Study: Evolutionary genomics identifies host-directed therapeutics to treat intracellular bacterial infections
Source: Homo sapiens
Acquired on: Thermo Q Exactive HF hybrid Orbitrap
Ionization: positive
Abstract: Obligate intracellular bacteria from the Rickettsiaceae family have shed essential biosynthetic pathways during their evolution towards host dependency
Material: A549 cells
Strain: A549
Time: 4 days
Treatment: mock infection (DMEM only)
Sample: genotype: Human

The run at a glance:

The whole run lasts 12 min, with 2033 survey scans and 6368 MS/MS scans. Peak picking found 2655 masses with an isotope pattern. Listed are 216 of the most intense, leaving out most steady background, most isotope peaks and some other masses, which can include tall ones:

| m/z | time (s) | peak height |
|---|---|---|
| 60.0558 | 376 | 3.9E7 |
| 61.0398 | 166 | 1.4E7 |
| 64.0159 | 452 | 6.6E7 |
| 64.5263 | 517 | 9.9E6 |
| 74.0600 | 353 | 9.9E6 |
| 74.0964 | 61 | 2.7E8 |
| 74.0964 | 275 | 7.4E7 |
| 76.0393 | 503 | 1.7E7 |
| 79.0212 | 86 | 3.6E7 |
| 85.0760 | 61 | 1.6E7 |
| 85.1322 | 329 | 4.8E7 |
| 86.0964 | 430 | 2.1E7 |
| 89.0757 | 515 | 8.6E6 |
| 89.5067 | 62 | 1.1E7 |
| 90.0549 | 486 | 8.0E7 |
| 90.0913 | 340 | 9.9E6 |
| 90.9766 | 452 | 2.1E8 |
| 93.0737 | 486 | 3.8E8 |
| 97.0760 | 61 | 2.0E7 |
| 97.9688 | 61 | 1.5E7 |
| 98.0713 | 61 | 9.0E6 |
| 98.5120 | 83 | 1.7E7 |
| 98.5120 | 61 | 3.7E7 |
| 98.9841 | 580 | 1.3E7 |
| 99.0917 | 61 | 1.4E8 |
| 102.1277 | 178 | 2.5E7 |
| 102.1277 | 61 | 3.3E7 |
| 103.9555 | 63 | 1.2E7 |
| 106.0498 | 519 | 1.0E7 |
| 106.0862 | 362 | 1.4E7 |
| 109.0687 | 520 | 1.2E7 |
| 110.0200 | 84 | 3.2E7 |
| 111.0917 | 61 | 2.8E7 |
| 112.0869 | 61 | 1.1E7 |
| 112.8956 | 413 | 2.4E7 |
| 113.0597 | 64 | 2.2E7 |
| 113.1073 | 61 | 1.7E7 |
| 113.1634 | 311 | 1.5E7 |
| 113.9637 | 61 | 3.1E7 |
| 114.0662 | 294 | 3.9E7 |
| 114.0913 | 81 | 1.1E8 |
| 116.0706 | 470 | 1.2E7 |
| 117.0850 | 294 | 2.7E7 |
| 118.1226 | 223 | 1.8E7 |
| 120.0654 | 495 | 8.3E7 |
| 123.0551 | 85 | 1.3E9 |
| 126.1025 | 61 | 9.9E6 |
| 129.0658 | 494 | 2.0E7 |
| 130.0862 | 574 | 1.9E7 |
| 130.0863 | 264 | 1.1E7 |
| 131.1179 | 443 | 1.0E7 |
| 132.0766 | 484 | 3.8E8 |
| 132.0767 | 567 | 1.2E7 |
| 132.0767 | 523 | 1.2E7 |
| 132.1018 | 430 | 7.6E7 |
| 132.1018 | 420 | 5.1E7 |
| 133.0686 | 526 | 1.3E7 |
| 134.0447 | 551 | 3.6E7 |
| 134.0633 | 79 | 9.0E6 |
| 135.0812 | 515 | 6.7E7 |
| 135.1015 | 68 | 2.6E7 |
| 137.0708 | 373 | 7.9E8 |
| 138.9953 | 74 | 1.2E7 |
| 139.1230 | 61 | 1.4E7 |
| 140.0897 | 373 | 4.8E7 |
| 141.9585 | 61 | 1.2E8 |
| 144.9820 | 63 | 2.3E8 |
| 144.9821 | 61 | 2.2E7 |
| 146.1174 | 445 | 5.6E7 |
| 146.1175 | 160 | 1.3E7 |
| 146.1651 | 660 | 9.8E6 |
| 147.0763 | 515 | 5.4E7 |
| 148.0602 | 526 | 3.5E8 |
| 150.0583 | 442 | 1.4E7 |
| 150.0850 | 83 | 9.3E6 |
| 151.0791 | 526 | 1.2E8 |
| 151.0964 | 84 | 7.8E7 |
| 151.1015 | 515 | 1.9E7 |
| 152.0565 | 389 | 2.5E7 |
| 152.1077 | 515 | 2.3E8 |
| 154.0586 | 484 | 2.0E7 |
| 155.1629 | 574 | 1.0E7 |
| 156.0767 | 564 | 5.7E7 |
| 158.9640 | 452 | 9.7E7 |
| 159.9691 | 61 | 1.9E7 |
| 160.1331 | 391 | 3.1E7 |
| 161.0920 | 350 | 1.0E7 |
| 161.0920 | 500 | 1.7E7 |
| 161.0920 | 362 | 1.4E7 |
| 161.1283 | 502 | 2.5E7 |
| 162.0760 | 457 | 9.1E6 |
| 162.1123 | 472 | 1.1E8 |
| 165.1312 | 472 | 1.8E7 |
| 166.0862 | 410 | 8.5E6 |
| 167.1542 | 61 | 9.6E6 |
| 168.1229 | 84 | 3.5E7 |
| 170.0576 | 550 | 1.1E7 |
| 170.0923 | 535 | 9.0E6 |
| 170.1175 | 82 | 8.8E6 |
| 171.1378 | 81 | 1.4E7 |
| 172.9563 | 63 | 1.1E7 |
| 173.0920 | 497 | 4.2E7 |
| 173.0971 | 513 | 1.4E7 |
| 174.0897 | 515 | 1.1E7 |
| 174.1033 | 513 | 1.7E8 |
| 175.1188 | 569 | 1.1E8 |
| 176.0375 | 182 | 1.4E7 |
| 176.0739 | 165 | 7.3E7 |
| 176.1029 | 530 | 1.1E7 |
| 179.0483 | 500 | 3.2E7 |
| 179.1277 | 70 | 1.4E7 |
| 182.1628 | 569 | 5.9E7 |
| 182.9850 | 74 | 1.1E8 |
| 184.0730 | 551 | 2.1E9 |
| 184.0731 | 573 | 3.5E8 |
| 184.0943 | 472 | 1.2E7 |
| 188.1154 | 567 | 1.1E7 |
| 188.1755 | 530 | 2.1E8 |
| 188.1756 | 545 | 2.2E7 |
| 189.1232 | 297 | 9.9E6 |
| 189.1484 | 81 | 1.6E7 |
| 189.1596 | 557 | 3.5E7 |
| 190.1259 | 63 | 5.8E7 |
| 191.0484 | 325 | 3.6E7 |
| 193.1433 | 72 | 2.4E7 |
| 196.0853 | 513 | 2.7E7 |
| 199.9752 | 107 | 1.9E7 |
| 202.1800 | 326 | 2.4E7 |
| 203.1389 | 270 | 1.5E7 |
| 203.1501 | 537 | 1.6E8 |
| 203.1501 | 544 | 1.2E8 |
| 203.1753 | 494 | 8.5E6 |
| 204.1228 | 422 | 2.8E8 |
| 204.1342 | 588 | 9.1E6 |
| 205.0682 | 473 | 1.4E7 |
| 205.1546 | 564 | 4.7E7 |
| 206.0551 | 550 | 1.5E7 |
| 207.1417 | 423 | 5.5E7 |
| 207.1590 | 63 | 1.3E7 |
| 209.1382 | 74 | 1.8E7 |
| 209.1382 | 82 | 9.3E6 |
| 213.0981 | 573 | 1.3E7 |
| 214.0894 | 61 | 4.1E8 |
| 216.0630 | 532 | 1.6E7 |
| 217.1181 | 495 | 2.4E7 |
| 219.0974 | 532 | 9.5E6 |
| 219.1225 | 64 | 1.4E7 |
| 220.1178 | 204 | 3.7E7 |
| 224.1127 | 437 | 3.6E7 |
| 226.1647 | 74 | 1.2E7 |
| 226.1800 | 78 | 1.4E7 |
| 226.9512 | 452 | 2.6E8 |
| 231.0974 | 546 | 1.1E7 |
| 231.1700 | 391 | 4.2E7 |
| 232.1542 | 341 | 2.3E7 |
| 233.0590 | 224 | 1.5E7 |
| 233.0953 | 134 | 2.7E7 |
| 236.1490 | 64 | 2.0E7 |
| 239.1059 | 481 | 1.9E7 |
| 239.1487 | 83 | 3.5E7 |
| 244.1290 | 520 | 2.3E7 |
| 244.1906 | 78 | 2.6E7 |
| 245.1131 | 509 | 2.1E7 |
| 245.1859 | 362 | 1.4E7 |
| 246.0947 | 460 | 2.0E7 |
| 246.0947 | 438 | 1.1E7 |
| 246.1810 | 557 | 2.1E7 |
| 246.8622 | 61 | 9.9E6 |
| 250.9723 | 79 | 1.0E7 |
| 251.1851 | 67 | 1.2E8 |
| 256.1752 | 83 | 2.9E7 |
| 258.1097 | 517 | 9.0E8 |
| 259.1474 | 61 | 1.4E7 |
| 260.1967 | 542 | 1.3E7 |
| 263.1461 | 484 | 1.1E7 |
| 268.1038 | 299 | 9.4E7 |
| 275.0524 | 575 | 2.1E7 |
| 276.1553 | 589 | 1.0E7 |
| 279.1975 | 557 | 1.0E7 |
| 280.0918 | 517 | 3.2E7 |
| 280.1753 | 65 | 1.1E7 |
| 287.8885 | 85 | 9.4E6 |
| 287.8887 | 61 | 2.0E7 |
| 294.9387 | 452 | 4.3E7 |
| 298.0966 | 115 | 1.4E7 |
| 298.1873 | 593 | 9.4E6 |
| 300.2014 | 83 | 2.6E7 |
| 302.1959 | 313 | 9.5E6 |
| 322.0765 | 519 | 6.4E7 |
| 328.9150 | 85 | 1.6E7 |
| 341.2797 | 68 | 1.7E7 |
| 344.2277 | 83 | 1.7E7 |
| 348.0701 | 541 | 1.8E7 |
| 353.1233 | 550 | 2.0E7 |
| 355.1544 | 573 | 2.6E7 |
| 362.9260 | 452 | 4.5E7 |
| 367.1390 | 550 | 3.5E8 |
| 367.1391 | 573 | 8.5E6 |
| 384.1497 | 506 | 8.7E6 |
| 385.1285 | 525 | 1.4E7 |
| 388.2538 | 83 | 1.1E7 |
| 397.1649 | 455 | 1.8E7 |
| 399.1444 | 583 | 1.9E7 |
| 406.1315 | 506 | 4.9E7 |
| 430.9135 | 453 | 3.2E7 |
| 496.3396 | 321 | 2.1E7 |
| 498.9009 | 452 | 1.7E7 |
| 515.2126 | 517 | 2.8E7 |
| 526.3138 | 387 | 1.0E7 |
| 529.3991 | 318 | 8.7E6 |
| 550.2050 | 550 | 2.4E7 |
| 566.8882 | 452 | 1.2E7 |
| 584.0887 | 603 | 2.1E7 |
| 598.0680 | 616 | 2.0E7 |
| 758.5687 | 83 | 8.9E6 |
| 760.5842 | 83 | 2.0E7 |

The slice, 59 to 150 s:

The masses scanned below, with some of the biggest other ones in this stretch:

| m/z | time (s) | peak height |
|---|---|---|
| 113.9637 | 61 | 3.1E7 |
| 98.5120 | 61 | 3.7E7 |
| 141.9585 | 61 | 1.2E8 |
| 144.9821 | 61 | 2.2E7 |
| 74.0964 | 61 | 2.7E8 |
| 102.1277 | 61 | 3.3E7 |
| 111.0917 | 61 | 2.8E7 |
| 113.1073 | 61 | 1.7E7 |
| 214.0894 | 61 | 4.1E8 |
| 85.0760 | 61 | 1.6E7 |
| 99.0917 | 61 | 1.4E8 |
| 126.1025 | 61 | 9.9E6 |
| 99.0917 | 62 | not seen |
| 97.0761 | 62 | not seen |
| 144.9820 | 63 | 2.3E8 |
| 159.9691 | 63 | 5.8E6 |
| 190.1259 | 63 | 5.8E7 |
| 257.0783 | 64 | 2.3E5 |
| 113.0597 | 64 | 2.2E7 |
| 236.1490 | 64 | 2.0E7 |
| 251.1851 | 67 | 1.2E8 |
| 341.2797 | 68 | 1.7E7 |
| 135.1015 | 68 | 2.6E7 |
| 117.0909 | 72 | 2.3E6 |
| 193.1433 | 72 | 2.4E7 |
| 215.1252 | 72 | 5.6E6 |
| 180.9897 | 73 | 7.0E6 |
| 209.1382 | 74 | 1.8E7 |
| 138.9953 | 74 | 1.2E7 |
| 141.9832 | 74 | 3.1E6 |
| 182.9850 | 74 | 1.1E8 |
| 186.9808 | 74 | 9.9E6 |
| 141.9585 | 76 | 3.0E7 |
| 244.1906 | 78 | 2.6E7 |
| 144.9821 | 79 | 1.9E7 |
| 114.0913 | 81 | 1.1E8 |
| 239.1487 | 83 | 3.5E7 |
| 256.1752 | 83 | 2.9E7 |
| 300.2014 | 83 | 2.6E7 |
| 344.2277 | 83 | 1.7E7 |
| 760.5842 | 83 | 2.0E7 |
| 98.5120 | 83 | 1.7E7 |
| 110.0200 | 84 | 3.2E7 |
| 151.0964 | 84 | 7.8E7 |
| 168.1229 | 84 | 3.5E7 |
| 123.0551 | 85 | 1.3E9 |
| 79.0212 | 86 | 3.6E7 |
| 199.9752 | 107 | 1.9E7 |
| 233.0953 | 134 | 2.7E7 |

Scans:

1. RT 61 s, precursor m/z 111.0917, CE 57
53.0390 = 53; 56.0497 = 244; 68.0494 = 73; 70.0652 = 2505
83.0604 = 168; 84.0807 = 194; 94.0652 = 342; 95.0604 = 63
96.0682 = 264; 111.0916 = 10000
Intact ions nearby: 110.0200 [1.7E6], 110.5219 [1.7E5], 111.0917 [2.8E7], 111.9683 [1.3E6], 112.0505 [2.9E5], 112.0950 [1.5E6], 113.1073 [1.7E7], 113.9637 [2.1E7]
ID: Ion formula C6H11N2+; adduct and structure open. Estimated probability 1.00.
Peaks: 56.0497 = C3H6N+ loss of C3H5N; 70.0652 = C4H8N+ loss of C2H3N; 83.0604 = C4H7N2+ loss of C2H4; 84.0807 = C5H10N+ loss of HCN; 94.0652 = C6H8N+ loss of NH3; 111.0916 = C6H11N2+ precursor

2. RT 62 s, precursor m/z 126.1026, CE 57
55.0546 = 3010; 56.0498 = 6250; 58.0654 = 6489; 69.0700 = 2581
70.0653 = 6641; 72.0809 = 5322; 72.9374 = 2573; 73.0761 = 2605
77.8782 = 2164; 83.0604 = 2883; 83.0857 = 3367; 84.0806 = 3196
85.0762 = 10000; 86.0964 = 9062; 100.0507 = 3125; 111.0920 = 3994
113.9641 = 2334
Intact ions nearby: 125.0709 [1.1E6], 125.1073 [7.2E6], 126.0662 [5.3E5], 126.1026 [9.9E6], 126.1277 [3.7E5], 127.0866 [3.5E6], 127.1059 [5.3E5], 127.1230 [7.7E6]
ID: Ion formula C6H12N3+; adduct and structure open. Estimated probability 0.92.
Peaks: 55.0546 = C4H7+ loss of C2H5N3; 56.0498 = C3H6N+ loss of C3H6N2; 58.0654 = C3H8N+ loss of C3H4N2; 69.0700 = C5H9+ loss of CH3N3; 70.0653 = C4H8N+ loss of C2H4N2; 72.0809 = C4H10N+ loss of C2H2N2; 73.0761 = C3H9N2+ loss of C3H3N; 83.0604 = C4H7N2+ loss of C2H5N; 84.0806 = C5H10N+ loss of CH2N2; 85.0762 = C4H9N2+ loss of C2H3N; 86.0964 = C5H12N+ loss of CN2

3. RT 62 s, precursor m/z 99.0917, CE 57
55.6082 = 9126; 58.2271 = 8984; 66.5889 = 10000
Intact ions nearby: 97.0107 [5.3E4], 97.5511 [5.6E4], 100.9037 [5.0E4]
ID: Ion formula C5H11N2+; adduct and structure open. A better scan would help confirm this. Much of the strong signal is not assigned to this ion.

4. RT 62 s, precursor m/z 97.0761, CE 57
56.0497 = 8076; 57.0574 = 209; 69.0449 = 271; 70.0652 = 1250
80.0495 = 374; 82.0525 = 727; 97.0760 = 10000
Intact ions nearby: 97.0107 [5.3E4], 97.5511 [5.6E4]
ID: Ion formula C5H9N2+; adduct and structure open. Estimated probability 1.00.
Peaks: 56.0497 = C3H6N+ loss of C2H3N; 70.0652 = C4H8N+ loss of HCN; 80.0495 = C5H6N+ loss of NH3; 97.0760 = C5H9N2+ precursor

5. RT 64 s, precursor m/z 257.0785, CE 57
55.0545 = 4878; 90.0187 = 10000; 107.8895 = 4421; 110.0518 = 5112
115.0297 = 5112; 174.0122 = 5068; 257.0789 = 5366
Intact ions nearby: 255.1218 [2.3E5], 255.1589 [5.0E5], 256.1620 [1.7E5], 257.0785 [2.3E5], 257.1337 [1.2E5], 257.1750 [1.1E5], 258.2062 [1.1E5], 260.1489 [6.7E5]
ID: Ion formula C10H18KO5+; adduct and structure open. Another ion of the same compound would help confirm this. Much of the strong signal is not assigned to this ion.

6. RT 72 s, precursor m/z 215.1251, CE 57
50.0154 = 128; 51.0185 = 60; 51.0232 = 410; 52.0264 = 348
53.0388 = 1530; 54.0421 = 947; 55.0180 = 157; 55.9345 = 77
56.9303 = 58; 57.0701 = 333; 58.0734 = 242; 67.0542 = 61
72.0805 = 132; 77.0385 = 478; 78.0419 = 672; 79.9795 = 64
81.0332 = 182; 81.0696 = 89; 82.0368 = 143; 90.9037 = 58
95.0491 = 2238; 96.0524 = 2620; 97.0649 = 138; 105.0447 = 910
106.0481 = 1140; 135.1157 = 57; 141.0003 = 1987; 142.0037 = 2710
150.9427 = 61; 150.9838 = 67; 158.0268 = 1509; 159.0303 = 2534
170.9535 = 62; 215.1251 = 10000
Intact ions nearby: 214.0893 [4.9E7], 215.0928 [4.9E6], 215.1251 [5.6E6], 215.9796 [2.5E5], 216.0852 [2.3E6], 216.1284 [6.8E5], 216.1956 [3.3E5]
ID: Ion formula C9H20NaO4+; adduct and structure open. Another ion of the same compound would help confirm this.

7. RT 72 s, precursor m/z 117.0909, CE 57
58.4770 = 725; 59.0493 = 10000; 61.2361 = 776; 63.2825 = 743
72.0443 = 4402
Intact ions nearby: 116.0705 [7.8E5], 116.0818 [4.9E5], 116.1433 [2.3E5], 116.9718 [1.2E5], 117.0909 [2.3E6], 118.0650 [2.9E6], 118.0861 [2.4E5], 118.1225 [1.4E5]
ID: Ion formula C6H13O2+; adduct and structure open. Estimated probability 1.00.
Peaks: 59.0493 = C3H7O+ loss of C3H6O

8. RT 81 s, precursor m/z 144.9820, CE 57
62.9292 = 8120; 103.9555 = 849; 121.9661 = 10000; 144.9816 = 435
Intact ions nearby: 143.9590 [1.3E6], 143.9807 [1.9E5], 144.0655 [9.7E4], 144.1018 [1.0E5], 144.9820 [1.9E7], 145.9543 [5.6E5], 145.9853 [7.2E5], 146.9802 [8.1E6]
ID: Reads as inorganic or metal-containing ion. Estimated probability 0.80.

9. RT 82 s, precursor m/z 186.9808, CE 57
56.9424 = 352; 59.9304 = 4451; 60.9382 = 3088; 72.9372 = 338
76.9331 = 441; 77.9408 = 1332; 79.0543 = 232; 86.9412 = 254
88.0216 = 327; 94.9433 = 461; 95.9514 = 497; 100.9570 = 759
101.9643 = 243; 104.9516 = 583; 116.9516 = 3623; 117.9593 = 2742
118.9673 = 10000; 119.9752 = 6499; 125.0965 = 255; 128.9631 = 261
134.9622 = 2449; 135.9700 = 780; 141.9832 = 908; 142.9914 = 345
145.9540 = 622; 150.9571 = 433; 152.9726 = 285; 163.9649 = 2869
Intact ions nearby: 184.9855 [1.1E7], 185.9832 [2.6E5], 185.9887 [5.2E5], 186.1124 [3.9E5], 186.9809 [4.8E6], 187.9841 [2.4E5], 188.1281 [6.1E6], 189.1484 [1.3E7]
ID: Reads as inorganic or metal-containing ion. Estimated probability 0.80.

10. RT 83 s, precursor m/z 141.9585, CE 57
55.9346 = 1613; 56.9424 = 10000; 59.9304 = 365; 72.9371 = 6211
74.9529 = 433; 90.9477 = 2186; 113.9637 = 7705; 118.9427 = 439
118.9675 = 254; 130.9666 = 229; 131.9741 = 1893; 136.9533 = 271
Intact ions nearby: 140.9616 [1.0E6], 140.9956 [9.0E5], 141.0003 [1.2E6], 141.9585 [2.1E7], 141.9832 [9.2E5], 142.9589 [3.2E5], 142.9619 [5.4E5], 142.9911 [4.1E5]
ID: Reads as inorganic or metal-containing ion. Estimated probability 0.80.

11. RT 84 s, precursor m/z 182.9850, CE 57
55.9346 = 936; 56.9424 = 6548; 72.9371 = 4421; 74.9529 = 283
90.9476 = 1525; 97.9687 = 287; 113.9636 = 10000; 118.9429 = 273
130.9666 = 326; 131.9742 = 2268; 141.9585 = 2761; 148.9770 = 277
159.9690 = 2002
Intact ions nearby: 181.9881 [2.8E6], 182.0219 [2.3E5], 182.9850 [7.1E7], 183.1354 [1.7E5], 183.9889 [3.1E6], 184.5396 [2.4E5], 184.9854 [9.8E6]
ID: Reads as inorganic or metal-containing ion. Estimated probability 0.80.

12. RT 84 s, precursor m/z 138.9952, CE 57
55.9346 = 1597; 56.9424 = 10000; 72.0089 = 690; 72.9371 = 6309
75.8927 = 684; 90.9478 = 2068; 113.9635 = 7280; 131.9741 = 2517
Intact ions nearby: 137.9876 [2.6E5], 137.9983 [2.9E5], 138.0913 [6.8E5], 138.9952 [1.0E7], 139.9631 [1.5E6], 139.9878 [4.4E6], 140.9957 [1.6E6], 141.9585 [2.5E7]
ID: Reads as inorganic or metal-containing ion. Estimated probability 0.80.

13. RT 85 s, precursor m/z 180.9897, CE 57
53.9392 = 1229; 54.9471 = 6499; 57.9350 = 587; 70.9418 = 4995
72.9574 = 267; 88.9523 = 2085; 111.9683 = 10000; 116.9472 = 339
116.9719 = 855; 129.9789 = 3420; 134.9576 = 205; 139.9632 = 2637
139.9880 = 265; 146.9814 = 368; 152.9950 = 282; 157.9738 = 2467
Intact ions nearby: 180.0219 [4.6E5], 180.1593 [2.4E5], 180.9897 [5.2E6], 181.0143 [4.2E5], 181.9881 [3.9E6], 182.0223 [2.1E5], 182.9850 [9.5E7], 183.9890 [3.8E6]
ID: Reads as inorganic or metal-containing ion. Estimated probability 0.80.

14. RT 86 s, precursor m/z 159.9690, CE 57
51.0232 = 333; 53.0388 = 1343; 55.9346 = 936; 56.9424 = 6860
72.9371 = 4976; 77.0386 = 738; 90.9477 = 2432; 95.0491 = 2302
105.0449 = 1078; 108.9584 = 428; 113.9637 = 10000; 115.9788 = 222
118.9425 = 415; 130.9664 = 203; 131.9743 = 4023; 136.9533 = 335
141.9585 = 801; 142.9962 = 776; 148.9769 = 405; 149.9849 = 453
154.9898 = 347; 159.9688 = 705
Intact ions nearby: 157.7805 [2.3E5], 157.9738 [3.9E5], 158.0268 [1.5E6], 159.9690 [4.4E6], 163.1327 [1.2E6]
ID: Probably not a sample metabolite as such: iron adduct ion, FeC3H6NO3+. Estimated probability 0.97.

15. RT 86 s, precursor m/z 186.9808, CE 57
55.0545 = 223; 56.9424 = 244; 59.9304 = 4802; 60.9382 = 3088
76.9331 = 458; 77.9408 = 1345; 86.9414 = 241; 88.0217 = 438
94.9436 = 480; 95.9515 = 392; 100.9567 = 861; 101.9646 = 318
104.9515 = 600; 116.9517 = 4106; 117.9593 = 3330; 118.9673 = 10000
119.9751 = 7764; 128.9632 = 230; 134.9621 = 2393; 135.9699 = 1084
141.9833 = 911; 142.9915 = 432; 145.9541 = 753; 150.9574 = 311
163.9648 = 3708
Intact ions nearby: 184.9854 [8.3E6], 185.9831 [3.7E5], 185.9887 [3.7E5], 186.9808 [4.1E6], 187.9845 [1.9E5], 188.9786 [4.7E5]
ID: Reads as inorganic or metal-containing ion. Estimated probability 0.80.

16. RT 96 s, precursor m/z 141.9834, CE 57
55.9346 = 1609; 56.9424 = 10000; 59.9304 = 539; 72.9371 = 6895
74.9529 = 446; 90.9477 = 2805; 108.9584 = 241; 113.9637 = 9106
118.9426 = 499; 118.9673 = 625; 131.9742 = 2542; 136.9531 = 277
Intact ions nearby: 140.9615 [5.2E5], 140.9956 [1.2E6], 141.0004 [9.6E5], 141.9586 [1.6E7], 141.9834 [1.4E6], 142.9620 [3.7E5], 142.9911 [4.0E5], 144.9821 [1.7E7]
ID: Reads as inorganic or metal-containing ion. Estimated probability 0.80. The spectrum may be mixed.

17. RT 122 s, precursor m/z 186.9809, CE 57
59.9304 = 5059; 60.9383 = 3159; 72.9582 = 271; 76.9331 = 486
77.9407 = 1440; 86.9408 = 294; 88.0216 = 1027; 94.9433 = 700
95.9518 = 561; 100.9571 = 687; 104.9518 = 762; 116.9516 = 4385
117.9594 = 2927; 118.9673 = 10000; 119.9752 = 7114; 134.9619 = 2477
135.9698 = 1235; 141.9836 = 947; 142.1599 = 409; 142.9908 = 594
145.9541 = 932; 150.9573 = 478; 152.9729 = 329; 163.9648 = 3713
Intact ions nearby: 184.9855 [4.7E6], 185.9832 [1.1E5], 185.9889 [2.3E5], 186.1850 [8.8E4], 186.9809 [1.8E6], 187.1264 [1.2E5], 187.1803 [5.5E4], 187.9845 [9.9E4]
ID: Reads as inorganic or metal-containing ion. Estimated probability 0.80.

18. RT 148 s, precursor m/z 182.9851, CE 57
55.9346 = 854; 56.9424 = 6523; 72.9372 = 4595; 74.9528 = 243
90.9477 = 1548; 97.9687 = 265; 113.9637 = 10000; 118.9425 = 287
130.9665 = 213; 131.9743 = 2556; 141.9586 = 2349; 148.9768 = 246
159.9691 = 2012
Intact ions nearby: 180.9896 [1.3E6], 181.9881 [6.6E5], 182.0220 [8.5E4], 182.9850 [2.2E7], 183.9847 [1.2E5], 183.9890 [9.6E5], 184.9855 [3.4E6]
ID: Reads as inorganic or metal-containing ion. Estimated probability 0.80.

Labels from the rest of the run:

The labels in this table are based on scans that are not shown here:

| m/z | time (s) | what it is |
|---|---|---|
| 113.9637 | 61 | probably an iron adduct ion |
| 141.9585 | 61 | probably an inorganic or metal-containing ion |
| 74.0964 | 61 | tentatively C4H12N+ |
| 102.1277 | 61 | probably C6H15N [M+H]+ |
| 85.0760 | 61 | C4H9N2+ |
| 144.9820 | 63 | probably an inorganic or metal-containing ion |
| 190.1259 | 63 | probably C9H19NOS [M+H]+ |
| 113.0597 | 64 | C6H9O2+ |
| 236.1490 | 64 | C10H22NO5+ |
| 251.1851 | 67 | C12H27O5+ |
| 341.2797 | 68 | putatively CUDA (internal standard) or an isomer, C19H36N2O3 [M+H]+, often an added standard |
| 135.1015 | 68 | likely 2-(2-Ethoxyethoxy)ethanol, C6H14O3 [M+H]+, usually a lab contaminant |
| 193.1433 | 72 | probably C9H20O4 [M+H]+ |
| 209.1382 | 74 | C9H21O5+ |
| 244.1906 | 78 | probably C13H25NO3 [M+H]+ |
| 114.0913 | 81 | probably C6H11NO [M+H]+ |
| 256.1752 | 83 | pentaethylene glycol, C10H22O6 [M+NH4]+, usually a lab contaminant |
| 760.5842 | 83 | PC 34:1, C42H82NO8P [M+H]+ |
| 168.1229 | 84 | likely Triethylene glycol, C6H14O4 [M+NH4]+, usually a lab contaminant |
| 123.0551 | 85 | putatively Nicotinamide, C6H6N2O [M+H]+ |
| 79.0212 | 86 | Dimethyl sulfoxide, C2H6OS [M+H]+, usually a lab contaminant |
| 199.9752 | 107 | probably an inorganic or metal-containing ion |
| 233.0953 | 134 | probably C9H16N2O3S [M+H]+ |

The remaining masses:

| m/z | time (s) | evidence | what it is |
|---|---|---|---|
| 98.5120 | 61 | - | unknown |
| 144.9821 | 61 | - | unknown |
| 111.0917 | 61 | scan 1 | C6H11N2+ |
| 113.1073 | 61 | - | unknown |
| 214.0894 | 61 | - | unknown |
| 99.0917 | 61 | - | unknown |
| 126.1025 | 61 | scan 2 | C6H12N3+ |
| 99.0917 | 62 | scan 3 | probably C5H11N2+ (the spectrum may be mixed) (not in the survey scan, so doubtful) |
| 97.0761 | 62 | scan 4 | C5H9N2+ (not in the survey scan, so doubtful) |
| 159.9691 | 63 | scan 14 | probably an iron adduct ion |
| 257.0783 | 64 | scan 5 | probably C10H18KO5+ (the spectrum may be mixed) |
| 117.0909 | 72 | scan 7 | C6H13O2+ |
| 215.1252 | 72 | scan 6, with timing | probably [M+Na]+ of the molecule that gives 193.1433 (C9H20O4) |
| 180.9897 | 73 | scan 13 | probably an inorganic or metal-containing ion |
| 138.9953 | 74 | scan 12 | probably an inorganic or metal-containing ion |
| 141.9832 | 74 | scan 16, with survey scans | probably an isotope peak of 139.9878 |
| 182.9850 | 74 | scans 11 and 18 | probably an inorganic or metal-containing ion |
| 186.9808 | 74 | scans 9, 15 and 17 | probably an inorganic or metal-containing ion |
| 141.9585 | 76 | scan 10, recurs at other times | probably an inorganic or metal-containing ion (perhaps background, or a peak's tail) |
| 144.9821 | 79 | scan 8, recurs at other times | probably an inorganic or metal-containing ion (perhaps background, or a peak's tail) |
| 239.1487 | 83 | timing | probably [M+H]+ of the molecule that gives 256.1752 (pentaethylene glycol), usually a lab contaminant |
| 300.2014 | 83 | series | likely a PEG-type polymer or detergent, in a series with steps of C2H4O |
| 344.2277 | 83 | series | likely a PEG-type polymer or detergent, in a series with steps of C2H4O |
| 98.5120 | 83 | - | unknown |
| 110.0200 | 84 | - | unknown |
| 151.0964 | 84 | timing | probably [M+H]+ of the molecule that gives 168.1229 (likely Triethylene glycol), usually a lab contaminant |

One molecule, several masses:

- At 72 s, 2 masses probably come from one molecule, C9H20O4: 193.1433 [M+H]+ and 215.1252 [M+Na]+.
- At 83 s, 2 masses probably come from one molecule, pentaethylene glycol (C10H22O6), usually a lab contaminant: 256.1752 [M+NH4]+ and 239.1487 [M+H]+.
- At 84 s, 2 masses probably come from one molecule, likely Triethylene glycol (C6H14O4), usually a lab contaminant: 168.1229 [M+NH4]+ and 151.0964 [M+H]+.